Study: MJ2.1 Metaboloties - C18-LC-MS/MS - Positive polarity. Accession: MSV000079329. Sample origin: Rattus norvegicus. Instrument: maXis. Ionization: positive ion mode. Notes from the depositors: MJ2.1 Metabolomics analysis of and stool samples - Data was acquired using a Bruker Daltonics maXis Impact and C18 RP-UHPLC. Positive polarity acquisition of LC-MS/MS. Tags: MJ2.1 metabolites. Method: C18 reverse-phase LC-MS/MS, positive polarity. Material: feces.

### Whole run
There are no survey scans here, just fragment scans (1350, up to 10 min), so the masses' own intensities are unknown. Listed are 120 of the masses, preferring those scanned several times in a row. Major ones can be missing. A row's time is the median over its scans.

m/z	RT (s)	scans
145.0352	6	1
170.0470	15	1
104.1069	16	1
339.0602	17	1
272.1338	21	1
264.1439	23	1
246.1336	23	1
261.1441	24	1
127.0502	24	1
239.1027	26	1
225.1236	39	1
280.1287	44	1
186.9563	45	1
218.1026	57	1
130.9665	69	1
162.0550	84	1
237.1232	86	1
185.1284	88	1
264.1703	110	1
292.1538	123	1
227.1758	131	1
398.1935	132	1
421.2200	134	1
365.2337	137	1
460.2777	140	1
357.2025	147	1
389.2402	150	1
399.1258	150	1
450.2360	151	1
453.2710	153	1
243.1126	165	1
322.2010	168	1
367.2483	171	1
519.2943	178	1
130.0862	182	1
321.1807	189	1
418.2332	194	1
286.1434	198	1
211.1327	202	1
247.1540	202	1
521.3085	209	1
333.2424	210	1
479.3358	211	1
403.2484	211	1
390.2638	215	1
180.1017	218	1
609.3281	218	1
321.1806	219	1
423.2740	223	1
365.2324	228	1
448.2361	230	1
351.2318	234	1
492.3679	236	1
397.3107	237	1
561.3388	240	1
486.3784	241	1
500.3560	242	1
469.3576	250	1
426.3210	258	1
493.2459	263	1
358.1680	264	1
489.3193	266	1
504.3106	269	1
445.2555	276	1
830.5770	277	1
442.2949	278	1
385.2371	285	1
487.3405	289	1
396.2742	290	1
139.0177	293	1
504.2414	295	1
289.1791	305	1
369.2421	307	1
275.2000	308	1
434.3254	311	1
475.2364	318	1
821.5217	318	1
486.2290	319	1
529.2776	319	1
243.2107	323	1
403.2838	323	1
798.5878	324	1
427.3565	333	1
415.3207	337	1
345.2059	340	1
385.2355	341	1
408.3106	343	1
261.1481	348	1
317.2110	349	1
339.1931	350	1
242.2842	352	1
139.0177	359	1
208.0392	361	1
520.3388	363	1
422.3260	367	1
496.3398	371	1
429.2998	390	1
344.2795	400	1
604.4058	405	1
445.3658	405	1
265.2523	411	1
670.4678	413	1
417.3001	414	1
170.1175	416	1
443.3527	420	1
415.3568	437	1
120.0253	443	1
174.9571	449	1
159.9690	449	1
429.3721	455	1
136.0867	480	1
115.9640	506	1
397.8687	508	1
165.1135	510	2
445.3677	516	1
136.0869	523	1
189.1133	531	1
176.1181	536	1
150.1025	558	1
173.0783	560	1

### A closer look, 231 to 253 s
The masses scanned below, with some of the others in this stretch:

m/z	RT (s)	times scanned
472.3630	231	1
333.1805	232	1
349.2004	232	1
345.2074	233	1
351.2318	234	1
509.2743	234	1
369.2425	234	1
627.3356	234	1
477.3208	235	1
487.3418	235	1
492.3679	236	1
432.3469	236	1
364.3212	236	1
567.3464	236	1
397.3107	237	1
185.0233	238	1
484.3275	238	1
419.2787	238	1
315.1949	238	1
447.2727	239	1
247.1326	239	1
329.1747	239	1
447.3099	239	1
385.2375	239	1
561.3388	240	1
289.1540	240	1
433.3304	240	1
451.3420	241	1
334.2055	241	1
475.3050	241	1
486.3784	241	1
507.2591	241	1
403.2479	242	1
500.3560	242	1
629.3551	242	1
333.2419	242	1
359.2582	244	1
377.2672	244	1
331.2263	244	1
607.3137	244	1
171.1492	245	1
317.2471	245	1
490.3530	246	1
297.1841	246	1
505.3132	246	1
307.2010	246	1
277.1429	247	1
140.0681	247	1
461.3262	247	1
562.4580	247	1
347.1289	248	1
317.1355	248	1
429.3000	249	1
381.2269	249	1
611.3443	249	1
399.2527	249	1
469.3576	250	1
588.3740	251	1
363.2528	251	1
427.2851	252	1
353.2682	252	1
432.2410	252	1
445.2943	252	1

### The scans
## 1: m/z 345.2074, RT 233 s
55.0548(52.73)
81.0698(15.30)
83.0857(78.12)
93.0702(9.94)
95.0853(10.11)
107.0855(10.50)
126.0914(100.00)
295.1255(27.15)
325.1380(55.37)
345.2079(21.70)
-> By mass alone: 126.0914 C7H12NO+, 107.0855 C8H11+, 95.0853 C7H11+, 93.0702 C7H9+, 83.0857 C6H11+, 81.0698 C6H9+, 55.0548 C4H7+.

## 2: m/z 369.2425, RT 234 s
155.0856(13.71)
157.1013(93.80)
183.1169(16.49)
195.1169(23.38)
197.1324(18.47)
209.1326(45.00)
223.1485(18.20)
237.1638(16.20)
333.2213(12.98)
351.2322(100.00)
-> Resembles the [M+H-H2O]+ spectrum of a known compound (CC(C=CC(=O)O)C1CCC2C3C(O)CC4CC(O)CCC4(C)C3CCC12C, m/z 373.2737); the precursor differs by -H4. That gives C24H33O3+. The formula is firmer than the structure.
Fragment ions:
- 155.0856 C12H11+
- 157.1013 C12H13+
- 183.1169 C14H15+
- 195.1169 C15H15+
- 197.1324 C15H17+
- 209.1326 C16H17+
- 223.1485 C17H19+
- 237.1638 C18H21+
- 333.2213 C24H29O+
- 351.2322 C24H31O2+

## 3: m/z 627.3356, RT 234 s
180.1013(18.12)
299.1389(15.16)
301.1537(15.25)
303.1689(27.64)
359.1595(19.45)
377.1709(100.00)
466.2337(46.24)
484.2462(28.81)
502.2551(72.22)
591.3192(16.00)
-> Ion C33H47N4O8+, likely [M+H]+ of C33H46N4O8; structure open. Estimated probability 0.92.
Fragment ions:
- 180.1013 C10H14NO2+
- 299.1389 C17H19N2O3+
- 301.1537 C17H21N2O3+
- 303.1689 C17H23N2O3+
- 359.1595 C19H23N2O5+
- 377.1709 C19H25N2O6+
- 466.2337 C26H32N3O5+
- 502.2551 C26H36N3O7+
- 591.3192 C33H43N4O6+

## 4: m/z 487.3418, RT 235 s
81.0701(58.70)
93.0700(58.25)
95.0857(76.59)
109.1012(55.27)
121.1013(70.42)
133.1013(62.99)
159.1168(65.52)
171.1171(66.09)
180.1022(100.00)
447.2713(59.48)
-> Ion C30H47O5+, likely [M+H]+ of C30H46O5; structure open. Estimated probability 0.82.
Fragment ions:
- 81.0701 C6H9+
- 93.0700 C7H9+
- 95.0857 C7H11+
- 109.1012 C8H13+
- 121.1013 C9H13+
- 133.1013 C10H13+
- 159.1168 C12H15+
- 171.1171 C13H15+
Possible structures for C30H46O5 [M+H]+ (probability):
- CC1CC2OC3(OC(C)(C)C2O)C1C1(C)CCC24CC25CCC(=O)C(C)(C)C5CCC4C1(C)C3O, p=7%
- CC1C2OC(C)(C)C(O)C2(O)OC2CC3(C)C4=CCC5C(C)(C)C(O)CCC56CC46CCC3(C)C21, p=4%
- 11-Anhydro-16-oxoalisol A, CC(CC(O)C(O)C(C)(C)O)C1=C2C=CC3C4(C)CCC(=O)C(C)(C)C4CCC3(C)C2(C)CC1=O, p=3%
- something else, p=86%

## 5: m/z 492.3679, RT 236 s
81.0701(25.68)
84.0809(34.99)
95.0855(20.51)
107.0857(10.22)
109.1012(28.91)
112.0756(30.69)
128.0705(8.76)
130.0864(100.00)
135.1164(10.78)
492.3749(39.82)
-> Ion formula probably C29H50NO5+. Estimated probability 0.89.
Fragment ions:
- 81.0701 C6H9+
- 84.0809 C5H10N+
- 95.0855 C7H11+
- 107.0857 C8H11+
- 109.1012 C8H13+
- 112.0756 C6H10NO+
- 128.0705 C6H10NO2+
- 130.0864 C6H12NO2+
- 135.1164 C10H15+

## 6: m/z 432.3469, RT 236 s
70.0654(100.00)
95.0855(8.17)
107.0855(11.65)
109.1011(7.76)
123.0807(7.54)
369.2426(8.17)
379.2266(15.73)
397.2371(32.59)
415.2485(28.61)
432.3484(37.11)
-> Ion formula probably C27H46NO3+. Estimated probability 0.80.
Fragment ions:
- 70.0654 C4H8N+
- 95.0855 C7H11+
- 107.0855 C8H11+
- 109.1011 C8H13+
- 123.0807 C8H11O+
- 432.3484 C27H46NO3+ precursor

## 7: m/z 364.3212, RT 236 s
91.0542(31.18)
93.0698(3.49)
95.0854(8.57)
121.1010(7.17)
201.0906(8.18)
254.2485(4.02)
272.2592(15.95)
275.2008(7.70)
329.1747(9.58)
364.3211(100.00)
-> Ion C23H42NO2+, likely [M]+ of C23H42NO2; structure open. Estimated probability 0.88.
Fragment ions:
- 91.0542 C7H7+
- 93.0698 C7H9+
- 95.0854 C7H11+
- 121.1010 C9H13+
- 254.2485 C16H32NO+
- 272.2592 C16H34NO2+
- 364.3211 C23H42NO2+ precursor
Possible structures for C23H42NO2 [M]+ (probability):
- benzoxonium chloride, CCCCCCCCCCCC[N+](CCO)(CCO)Cc1ccccc1, p=20%
- C[N+](C)(CCCCCCCCCCCCC(O)CO)Cc1ccccc1 (in silico), p=11%
- something else, p=69%

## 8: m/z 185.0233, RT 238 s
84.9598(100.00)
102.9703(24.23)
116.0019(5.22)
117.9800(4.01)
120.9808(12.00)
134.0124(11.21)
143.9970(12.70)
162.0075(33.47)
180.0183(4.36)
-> Probably not a sample metabolite as such: calcium adduct ion, CaC5H9N2O3+. Estimated probability 0.93.

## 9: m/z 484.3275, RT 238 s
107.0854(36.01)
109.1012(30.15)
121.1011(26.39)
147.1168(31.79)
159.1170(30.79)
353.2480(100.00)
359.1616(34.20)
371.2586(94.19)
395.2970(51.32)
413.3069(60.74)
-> Ion formula probably C26H46NO7+. Another ion of the same compound would help confirm this. Estimated probability 0.86.
Fragment ions:
- 107.0854 C8H11+
- 109.1012 C8H13+
- 121.1011 C9H13+
- 147.1168 C11H15+
- 159.1170 C12H15+
- 353.2480 C24H33O2+
- 371.2586 C24H35O3+

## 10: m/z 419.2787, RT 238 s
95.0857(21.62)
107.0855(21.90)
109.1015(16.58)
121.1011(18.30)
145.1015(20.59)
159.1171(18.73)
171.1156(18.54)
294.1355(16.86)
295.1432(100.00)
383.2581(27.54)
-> Ion formula probably C25H39O5+. Estimated probability 0.70.
Fragment ions:
- 95.0857 C7H11+
- 107.0855 C8H11+
- 109.1015 C8H13+
- 121.1011 C9H13+
- 145.1015 C11H13+
- 159.1171 C12H15+
- 383.2581 C25H35O3+

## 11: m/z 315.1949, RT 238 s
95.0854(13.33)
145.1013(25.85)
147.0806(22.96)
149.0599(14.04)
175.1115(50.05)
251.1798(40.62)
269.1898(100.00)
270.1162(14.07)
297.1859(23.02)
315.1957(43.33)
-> Level 3: related to the [M+H-H2O]+ ion of 7-hydroxy-1,4a-dimethyl-9-oxo-7-propan-2-yl-2,3,4,4b,5,6,10,10a-octahydrophenanthrene-1-carboxylic acid, CC(C)C1(O)C=C2C(=O)CC3C(C)(C(=O)O)CCCC3(C)C2CC1, with -H2 (-2.0157 Da). That gives C20H27O3+. The scaffold is a hypothesis.
Fragment ions:
- 95.0854 C7H11+
- 145.1013 C11H13+
- 147.0806 C10H11O+
- 175.1115 C12H15O+
- 251.1798 C19H23+
- 269.1898 C19H25O+
- 297.1859 C20H25O2+
- 315.1957 C20H27O3+ precursor

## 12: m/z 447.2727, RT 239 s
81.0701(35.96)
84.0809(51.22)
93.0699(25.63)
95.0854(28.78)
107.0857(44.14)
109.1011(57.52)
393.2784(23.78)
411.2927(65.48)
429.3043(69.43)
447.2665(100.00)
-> By mass alone: 109.1011 C8H13+, 107.0857 C8H11+, 95.0854 C7H11+, 93.0699 C7H9+, 84.0809 C5H10N+, 81.0701 C6H9+. Commonly read as 84.0809 (lysine or pipecolate immonium), though other structures fit.

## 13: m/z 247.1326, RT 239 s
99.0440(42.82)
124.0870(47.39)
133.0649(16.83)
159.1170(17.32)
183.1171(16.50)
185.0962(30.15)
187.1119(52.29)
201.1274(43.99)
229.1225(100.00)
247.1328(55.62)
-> The ion is C15H19O3+. Estimated probability 1.00.
Fragment ions:
- 99.0440 C5H7O2+
- 133.0649 C9H9O+
- 159.1170 C12H15+
- 183.1171 C14H15+
- 185.0962 C13H13O+
- 187.1119 C13H15O+
- 201.1274 C14H17O+
- 229.1225 C15H17O2+
- 247.1328 C15H19O3+ precursor

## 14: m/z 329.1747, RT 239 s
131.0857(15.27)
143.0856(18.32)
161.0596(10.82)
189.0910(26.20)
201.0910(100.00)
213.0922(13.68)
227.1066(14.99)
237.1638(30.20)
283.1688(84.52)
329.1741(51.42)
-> The ion is C20H25O4+. Estimated probability 1.00.
Fragment ions:
- 131.0857 C10H11+
- 143.0856 C11H11+
- 161.0596 C10H9O2+
- 189.0910 C12H13O2+
- 201.0910 C13H13O2+
- 213.0922 C14H13O2+
- 227.1066 C15H15O2+
- 237.1638 C18H21+
- 283.1688 C19H23O2+
- 329.1741 C20H25O4+ precursor

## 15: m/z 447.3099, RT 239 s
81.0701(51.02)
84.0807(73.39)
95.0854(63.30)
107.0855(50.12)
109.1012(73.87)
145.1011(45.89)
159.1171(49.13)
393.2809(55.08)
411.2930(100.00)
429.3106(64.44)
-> By mass alone: 159.1171 C12H15+, 145.1011 C11H13+, 109.1012 C8H13+, 107.0855 C8H11+, 95.0854 C7H11+, 84.0807 C5H10N+, 81.0701 C6H9+. Commonly read as 84.0807 (lysine or pipecolate immonium), though other structures fit.

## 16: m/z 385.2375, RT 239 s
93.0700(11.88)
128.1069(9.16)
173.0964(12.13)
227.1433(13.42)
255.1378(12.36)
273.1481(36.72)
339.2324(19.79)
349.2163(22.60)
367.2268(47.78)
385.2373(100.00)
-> The ion is C24H33O4+. Estimated probability 1.00. Likely class: Steroids and steroid derivatives.
Fragment ions:
- 93.0700 C7H9+
- 173.0964 C12H13O+
- 227.1433 C16H19O+
- 255.1378 C17H19O2+
- 273.1481 C17H21O3+
- 339.2324 C23H31O2+
- 349.2163 C24H29O2+
- 367.2268 C24H31O3+
- 385.2373 C24H33O4+ precursor

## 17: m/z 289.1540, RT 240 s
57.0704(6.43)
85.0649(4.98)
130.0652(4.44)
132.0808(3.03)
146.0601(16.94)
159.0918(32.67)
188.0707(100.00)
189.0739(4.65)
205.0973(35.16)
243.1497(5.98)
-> Putatively Trp-C5:0 (C16H20N2O3, [M+H]+): CCCCC(=O)NC(Cc1c[nH]c2ccccc12)C(=O)O.
Fragment ions:
- 57.0704 C4H9+ from *CCCC
- 85.0649 C5H9O+ from *C(=O)CCCC
- 130.0652 C9H8N+ indolylmethyl (quinolinium)
- 132.0808 C9H10N+ from *Cc1c[nH]c2ccccc12
- 146.0601 C9H8NO+
- 159.0918 C10H11N2+ tryptophan immonium
- 188.0707 C11H10NO2+ from *C(Cc1c[nH]c2ccccc12)C(=O)O
- 205.0973 C11H13N2O2+ from *NC(Cc1c[nH]c2ccccc12)C(=O)O
- 243.1497 C15H19N2O+

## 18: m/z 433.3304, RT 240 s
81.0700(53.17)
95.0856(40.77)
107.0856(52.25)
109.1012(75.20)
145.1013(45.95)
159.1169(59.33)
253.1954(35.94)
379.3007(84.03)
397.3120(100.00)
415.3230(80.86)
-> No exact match. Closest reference: cholestan-6-oxo-3,5-diol (LMST01010126), CC(C)CCCC(C)C1CCC2C3CC(=O)C4(O)CC(O)CCC4(C)C3CCC12C ([M+H]+ 419.3520), shifted by +13.9793 (+O -H2). Formula C27H44O4, [M+H]+. Probably CH2 oxidized to a carbonyl; the site is not known. The link is tentative.
Fragment ions:
- 81.0700 C6H9+
- 95.0856 C7H11+
- 107.0856 C8H11+
- 109.1012 C8H13+
- 145.1013 C11H13+
- 159.1169 C12H15+
- 379.3007 C27H39O+
- 397.3120 C27H41O2+
- 415.3230 C27H43O3+

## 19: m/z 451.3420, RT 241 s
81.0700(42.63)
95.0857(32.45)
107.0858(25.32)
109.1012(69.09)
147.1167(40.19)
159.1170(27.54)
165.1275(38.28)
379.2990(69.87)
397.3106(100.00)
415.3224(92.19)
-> Ion C27H47O5+, likely [M+H]+ of C27H46O5; structure open. Estimated probability 0.71. Likely class: Steroids and steroid derivatives.
Fragment ions:
- 81.0700 C6H9+
- 95.0857 C7H11+
- 107.0858 C8H11+
- 109.1012 C8H13+
- 147.1167 C11H15+
- 159.1170 C12H15+
- 165.1275 C11H17O+
- 379.2990 C27H39O+
- 397.3106 C27H41O2+
- 415.3224 C27H43O3+

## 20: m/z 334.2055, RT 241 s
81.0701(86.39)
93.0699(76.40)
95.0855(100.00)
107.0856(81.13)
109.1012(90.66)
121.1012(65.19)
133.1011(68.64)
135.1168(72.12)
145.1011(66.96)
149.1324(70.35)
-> By mass alone: 149.1324 C11H17+, 145.1011 C11H13+, 135.1168 C10H15+, 133.1011 C10H13+, 121.1012 C9H13+, 109.1012 C8H13+, 107.0856 C8H11+, 95.0855 C7H11+, 93.0699 C7H9+, 81.0701 C6H9+. Formula candidates: C19H29ClN3+ 0.26; C16H32NO4S+ 0.11.

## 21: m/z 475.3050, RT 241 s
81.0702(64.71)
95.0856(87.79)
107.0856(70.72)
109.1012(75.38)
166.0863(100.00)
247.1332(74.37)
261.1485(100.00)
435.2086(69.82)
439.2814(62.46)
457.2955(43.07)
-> The ion is C28H43O6+. Estimated probability 0.93.
Fragment ions:
- 81.0702 C6H9+
- 95.0856 C7H11+
- 107.0856 C8H11+
- 109.1012 C8H13+
- 247.1332 C15H19O3+
- 261.1485 C16H21O3+
- 457.2955 C28H41O5+

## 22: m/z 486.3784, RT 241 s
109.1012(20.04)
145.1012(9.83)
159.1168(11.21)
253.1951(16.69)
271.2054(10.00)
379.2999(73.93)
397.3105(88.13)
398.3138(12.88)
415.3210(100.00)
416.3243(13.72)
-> Ion C27H52NO6+, likely [M+NH4]+ of C27H48O6; structure open. Estimated probability 0.98. Likely class: Steroids and steroid derivatives.
Fragment ions:
- 109.1012 C8H13+
- 145.1012 C11H13+
- 159.1168 C12H15+
- 253.1951 C19H25+
- 397.3105 C27H41O2+
- 415.3210 C27H43O3+

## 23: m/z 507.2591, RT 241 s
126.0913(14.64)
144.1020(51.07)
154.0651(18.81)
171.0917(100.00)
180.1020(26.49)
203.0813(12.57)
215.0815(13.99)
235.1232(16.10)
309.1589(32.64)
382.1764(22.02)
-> Ion formula probably C28H35N4O5+. Estimated probability 0.54.
Fragment ions:
- 126.0913 C7H12NO+
- 144.1020 C7H14NO2+
- 154.0651 C11H8N+
- 171.0917 C11H11N2+
- 180.1020 C10H14NO2+
- 203.0813 C11H11N2O2+
- 215.0815 C12H11N2O2+
- 235.1232 C16H15N2+
- 309.1589 C19H21N2O2+
- 382.1764 C21H24N3O4+

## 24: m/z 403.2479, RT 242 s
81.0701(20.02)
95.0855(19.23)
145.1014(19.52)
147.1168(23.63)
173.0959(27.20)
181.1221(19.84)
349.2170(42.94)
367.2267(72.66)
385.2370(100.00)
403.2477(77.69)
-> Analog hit: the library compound | CC(CCC(=O)O)C1CCC2C3C(=O)CC4CC(=O)CCC4(C)C3CCC12C | [M+H]+ | delta +13.9793 | +O -H2. So [M+H]+ of C24H34O5. Reads as CH2 oxidized to a carbonyl. The formula is firmer than the structure.
Fragment ions:
- 81.0701 C6H9+
- 95.0855 C7H11+
- 145.1014 C11H13+
- 147.1168 C11H15+
- 173.0959 C12H13O+
- 181.1221 C11H17O2+
- 349.2170 C24H29O2+
- 367.2267 C24H31O3+
- 385.2370 C24H33O4+
- 403.2477 C24H35O5+ precursor

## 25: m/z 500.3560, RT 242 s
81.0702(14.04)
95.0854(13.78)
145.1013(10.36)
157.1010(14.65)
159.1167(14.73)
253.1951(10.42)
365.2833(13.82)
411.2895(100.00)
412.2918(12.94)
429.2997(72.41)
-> Ion C27H50NO7+, likely [M+NH4]+ of C27H46O7; structure open. Estimated probability 0.95.
Fragment ions:
- 81.0702 C6H9+
- 95.0854 C7H11+
- 145.1013 C11H13+
- 157.1010 C12H13+
- 159.1167 C12H15+
- 253.1951 C19H25+
- 365.2833 C26H37O+
- 411.2895 C27H39O3+
- 429.2997 C27H41O4+

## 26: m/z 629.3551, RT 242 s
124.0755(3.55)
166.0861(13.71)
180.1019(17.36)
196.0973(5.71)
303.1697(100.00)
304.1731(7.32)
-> Ion formula probably C33H49N4O8+. Another ion of the same compound would help confirm this. Estimated probability 0.70.
Fragment ions:
- 166.0861 C9H12NO2+
- 180.1019 C10H14NO2+
- 196.0973 C10H14NO3+
- 303.1697 C17H23N2O3+

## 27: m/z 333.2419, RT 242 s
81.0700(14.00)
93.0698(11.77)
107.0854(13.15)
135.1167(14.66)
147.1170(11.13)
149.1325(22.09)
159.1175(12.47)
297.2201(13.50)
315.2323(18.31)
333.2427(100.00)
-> The ion is C21H33O3+. Estimated probability 1.00.
Fragment ions:
- 81.0700 C6H9+
- 93.0698 C7H9+
- 107.0854 C8H11+
- 135.1167 C10H15+
- 147.1170 C11H15+
- 149.1325 C11H17+
- 159.1175 C12H15+
- 297.2201 C21H29O+
- 315.2323 C21H31O2+
- 333.2427 C21H33O3+ precursor

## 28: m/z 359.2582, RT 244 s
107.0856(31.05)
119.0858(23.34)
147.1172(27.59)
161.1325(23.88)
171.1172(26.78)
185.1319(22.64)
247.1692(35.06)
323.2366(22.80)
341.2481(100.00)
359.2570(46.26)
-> The ion is C23H35O3+. Estimated probability 1.00. Likely class: Steroids and steroid derivatives.
Fragment ions:
- 107.0856 C8H11+
- 119.0858 C9H11+
- 147.1172 C11H15+
- 161.1325 C12H17+
- 171.1172 C13H15+
- 185.1319 C14H17+
- 247.1692 C16H23O2+
- 323.2366 C23H31O+
- 341.2481 C23H33O2+
- 359.2570 C23H35O3+ precursor

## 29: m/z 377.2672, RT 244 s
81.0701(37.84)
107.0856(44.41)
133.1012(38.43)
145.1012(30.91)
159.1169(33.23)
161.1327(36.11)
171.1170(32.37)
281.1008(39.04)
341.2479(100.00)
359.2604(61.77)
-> Ion formula probably C23H37O4+. Another ion of the same compound would help confirm this. Estimated probability 0.83.
Fragment ions:
- 81.0701 C6H9+
- 107.0856 C8H11+
- 133.1012 C10H13+
- 145.1012 C11H13+
- 159.1169 C12H15+
- 161.1327 C12H17+
- 171.1170 C13H15+
- 341.2479 C23H33O2+

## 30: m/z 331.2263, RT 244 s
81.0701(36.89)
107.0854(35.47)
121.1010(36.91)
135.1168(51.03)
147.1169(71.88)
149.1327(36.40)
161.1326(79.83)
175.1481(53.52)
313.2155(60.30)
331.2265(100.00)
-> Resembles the [M+H-2H2O]+ spectrum of Muricholic acid (CC(CCC(=O)O)C1CCC2C3C(O)C(O)C4CC(O)CCC4(C)C3CCC12C, m/z 373.2737); the precursor differs by -C3H6. Ion formula C21H31O3+. Treat the relationship as a lead only.
Fragment ions:
- 81.0701 C6H9+
- 107.0854 C8H11+
- 121.1010 C9H13+
- 135.1168 C10H15+
- 147.1169 C11H15+
- 149.1327 C11H17+
- 161.1326 C12H17+
- 175.1481 C13H19+
- 313.2155 C21H29O2+
- 331.2265 C21H31O3+ precursor

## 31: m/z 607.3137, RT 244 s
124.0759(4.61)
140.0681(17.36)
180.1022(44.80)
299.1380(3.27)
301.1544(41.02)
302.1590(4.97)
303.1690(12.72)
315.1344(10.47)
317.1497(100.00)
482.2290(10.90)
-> Ion formula probably C33H43N4O7+. A better scan would help confirm this. Estimated probability 0.72.
Fragment ions:
- 124.0759 C7H10NO+
- 180.1022 C10H14NO2+
- 301.1544 C17H21N2O3+
- 303.1690 C17H23N2O3+
- 315.1344 C17H19N2O4+
- 317.1497 C17H21N2O4+
- 482.2290 C26H32N3O6+

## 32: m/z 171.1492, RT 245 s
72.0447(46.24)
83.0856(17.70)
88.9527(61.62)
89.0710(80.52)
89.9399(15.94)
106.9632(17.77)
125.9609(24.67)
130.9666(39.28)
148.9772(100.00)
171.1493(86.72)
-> Ion C9H19N2O+, likely [M+H]+ of C9H18N2O; structure open. Some main peaks are unassigned, so the spectrum may be mixed.

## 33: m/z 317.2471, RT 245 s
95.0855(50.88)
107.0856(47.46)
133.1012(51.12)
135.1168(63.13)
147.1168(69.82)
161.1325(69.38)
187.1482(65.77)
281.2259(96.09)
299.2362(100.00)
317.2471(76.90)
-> Level 3: C21H32O2 | [M+H]+ | pregnenolone or isomer | CC(=O)C1CCC2C3CC=C4CC(O)CCC4(C)C3CCC12C.
Fragment ions:
- 95.0855 C7H11+
- 107.0856 C8H11+
- 133.1012 C10H13+
- 135.1168 C10H15+
- 147.1168 C11H15+
- 161.1325 C12H17+
- 187.1482 C14H19+
- 281.2259 C21H29+
- 299.2362 C21H31O+
- 317.2471 C21H33O2+ precursor

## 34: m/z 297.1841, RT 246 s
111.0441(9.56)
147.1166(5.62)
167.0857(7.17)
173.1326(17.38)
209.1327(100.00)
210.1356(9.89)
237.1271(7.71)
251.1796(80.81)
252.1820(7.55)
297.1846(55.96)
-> Ion C20H25O2+, likely [M+H]+ of C20H24O2; structure open. Estimated probability 0.95.
Fragment ions:
- 111.0441 C6H7O2+
- 147.1166 C11H15+
- 167.0857 C13H11+
- 173.1326 C13H17+
- 209.1327 C16H17+
- 237.1271 C17H17O+
- 251.1796 C19H23+
- 297.1846 C20H25O2+ precursor
Possible structures for C20H24O2 [M+H]+ (probability):
- CC(C)c1ccc2c(c1)CCC1C3=C(CCC21C)C(=O)OC3, p=44%
- something else, p=56%

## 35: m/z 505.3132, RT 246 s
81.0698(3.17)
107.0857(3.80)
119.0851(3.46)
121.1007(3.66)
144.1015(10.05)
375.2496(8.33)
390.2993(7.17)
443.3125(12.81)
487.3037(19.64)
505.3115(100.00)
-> Elutes with scan 25, and the two masses fit one molecule, C27H46O7, as [M+NH4]+ there and [M+Na]+ here. So this ion is probably C27H46NaO7+.
Fragment ions:
- 81.0698 C6H9+
- 107.0857 C8H11+
- 119.0851 C9H11+
- 121.1007 C9H13+
- 375.2496 C21H36NaO4+
- 443.3125 C26H44NaO4+
- 487.3037 C27H44NaO6+
- 505.3115 C27H46NaO7+ precursor

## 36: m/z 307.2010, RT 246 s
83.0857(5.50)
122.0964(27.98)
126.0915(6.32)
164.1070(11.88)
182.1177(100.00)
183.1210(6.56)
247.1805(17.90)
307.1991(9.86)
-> Ion formula probably C17H27N2O3+. Estimated probability 0.51.
Fragment ions:
- 83.0857 C6H11+
- 122.0964 C8H12N+
- 126.0915 C7H12NO+
- 164.1070 C10H14NO+
- 182.1177 C10H16NO2+
- 247.1805 C15H23N2O+
- 307.1991 C17H27N2O3+ precursor

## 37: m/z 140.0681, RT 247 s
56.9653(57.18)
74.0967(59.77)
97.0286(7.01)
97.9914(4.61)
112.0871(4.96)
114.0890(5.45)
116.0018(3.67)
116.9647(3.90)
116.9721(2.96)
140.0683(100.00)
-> Unknown.

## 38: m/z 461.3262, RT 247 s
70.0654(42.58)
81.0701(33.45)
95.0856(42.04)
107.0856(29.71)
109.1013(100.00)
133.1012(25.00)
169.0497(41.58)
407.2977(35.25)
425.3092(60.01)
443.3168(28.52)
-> Losses from the precursor: H2O to 443.3168. By mass alone: 133.1012 C10H13+, 109.1013 C8H13+, 107.0856 C8H11+, 95.0856 C7H11+, 81.0701 C6H9+, 70.0654 C4H8N+. Commonly read as 70.0654 (proline immonium), though other structures fit.

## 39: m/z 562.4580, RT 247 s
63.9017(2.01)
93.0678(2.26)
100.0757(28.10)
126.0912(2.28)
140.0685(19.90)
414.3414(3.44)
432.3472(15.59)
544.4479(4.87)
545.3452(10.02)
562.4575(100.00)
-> Ion C33H60N3O4+, likely [M+H]+ of C33H59N3O4; structure open. Estimated probability 0.90. Likely class: Steroids and steroid derivatives.
Fragment ions:
- 100.0757 C5H10NO+
- 126.0912 C7H12NO+
- 432.3472 C27H46NO3+
- 544.4479 C33H58N3O3+
- 562.4575 C33H60N3O4+ precursor
Possible structures for C33H59N3O4 [M+H]+ (probability):
- CC(=O)NCCCCNCCCNC(=O)CCC(C)C1CCC2C3CC(O)C4CC(O)CCC4(C)C3CCC12C, p=19%
- CC(=O)NCCCCNCCCNC(=O)CCC(C)C1CCC2C3CCC4CC(O)CCC4(C)C3CC(O)C12C, p=16%
- N-acetyl-spermidine-CDCA, CC(=O)NCCCCNCCCNC(=O)CCC(C)C1CCC2C3C(O)CC4CC(O)CCC4(C)C3CCC12C, p=9%
- something else, p=56%

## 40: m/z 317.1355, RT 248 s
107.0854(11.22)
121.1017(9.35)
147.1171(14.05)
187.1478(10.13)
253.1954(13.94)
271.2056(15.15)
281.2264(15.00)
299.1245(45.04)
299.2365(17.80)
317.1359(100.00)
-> Ion C16H22NaO5+, likely [M+Na]+ of C16H22O5; structure open. Estimated probability 0.86.
Fragment ions:
- 107.0854 C8H11+
- 121.1017 C9H13+
- 147.1171 C11H15+
- 187.1478 C14H19+
- 299.1245 C16H20NaO4+
- 317.1359 C16H22NaO5+ precursor

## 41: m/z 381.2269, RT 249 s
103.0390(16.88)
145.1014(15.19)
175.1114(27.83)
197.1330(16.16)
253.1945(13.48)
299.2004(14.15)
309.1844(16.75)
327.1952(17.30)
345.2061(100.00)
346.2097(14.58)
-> Ion C21H33O6+, likely [M+H]+ of C21H32O6; structure open. Estimated probability 0.75. Likely class: Steroids and steroid derivatives.
Fragment ions:
- 103.0390 C4H7O3+
- 145.1014 C11H13+
- 175.1114 C12H15O+
- 197.1330 C15H17+
- 253.1945 C19H25+
- 299.2004 C20H27O2+
- 309.1844 C21H25O2+
- 327.1952 C21H27O3+
- 345.2061 C21H29O4+

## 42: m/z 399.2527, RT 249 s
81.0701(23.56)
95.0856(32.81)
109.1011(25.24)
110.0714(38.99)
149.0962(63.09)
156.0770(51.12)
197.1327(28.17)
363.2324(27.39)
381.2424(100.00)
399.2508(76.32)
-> Ion formula probably C25H35O4+. Estimated probability 0.78.
Fragment ions:
- 81.0701 C6H9+
- 95.0856 C7H11+
- 109.1011 C8H13+
- 149.0962 C10H13O+
- 197.1327 C15H17+
- 363.2324 C25H31O2+
- 381.2424 C25H33O3+
- 399.2508 C25H35O4+ precursor

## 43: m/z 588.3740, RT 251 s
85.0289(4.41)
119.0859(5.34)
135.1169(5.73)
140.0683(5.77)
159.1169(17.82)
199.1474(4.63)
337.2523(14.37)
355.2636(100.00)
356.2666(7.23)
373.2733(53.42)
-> Ion formula probably C30H54NO10+. Some main peaks are unassigned, so the spectrum may be mixed.

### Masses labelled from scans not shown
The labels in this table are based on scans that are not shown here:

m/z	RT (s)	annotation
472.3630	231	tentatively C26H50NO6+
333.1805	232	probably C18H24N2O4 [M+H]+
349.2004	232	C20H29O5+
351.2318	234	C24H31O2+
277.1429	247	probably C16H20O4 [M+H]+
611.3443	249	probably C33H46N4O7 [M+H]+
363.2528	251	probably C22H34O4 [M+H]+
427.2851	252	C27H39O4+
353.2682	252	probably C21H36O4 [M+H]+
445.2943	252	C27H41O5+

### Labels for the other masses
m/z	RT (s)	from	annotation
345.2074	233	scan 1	not assigned
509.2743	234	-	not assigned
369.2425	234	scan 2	C24H33O3+
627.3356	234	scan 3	probably C33H46N4O8 [M+H]+
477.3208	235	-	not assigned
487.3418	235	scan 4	probably C30H46O5 [M+H]+
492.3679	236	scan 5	tentatively C29H50NO5+
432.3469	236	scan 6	tentatively C27H46NO3+
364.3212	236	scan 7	probably C23H42NO2 [M]+
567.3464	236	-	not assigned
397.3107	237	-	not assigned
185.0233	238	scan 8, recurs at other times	probably a calcium adduct ion (perhaps background, or a peak's tail)
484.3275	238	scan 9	tentatively C26H46NO7+
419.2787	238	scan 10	tentatively C25H39O5+
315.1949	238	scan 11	C20H27O3+
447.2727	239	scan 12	not assigned
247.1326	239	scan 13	C15H19O3+
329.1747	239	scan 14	C20H25O4+
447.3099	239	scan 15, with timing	probably [M+H-2H2O]+ of the molecule that gives 500.3560 (C27H46O7)
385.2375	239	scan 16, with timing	probably [M+H-H2O]+ of the molecule that gives 403.2479 (C24H34O5)
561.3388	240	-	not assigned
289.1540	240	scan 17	putatively Trp-C5:0, C16H20N2O3 [M+H]+
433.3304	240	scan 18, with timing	probably [M+H-H2O]+ of the molecule that gives 451.3420 (C27H46O5)
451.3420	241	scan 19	probably C27H46O5 [M+H]+
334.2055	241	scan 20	not assigned
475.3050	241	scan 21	C28H43O6+
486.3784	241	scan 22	probably C27H48O6 [M+NH4]+
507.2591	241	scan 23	tentatively C28H35N4O5+
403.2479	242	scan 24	probably C24H34O5 [M+H]+
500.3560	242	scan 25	probably C27H46O7 [M+NH4]+
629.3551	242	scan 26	tentatively C33H49N4O8+
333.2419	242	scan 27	C21H33O3+
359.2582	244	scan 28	C23H35O3+
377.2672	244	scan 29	tentatively C23H37O4+
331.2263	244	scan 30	C21H31O3+
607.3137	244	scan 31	tentatively C33H43N4O7+
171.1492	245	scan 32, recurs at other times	probably C9H18N2O [M+H]+ (the spectrum may be mixed) (perhaps background, or a peak's tail)
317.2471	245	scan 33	tentatively pregnenolone or an isomer, C21H32O2 [M+H]+
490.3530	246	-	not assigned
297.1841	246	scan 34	probably C20H24O2 [M+H]+
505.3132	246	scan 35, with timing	probably [M+Na]+ of the molecule that gives 500.3560 (C27H46O7)
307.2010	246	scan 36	tentatively C17H27N2O3+
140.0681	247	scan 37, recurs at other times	not assigned (perhaps background, or a peak's tail)
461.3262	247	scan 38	not assigned
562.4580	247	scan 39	probably C33H59N3O4 [M+H]+
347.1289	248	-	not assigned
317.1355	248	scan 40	probably C16H22O5 [M+Na]+
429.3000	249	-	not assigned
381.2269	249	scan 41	probably C21H32O6 [M+H]+
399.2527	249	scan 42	tentatively C25H35O4+
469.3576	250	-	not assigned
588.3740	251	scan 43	tentatively C30H54NO10+ (the spectrum may be mixed)
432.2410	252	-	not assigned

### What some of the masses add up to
- At 241 s, 2 masses probably come from one molecule, C27H46O5: 451.3420 [M+H]+ and 433.3304 [M+H-H2O]+.
- At 242 s, 2 masses probably come from one molecule, C24H34O5: 403.2479 [M+H]+ and 385.2375 [M+H-H2O]+.
- At 242 s, 3 masses probably come from one molecule, C27H46O7: 500.3560 [M+NH4]+, 505.3132 [M+Na]+ and 447.3099 [M+H-2H2O]+.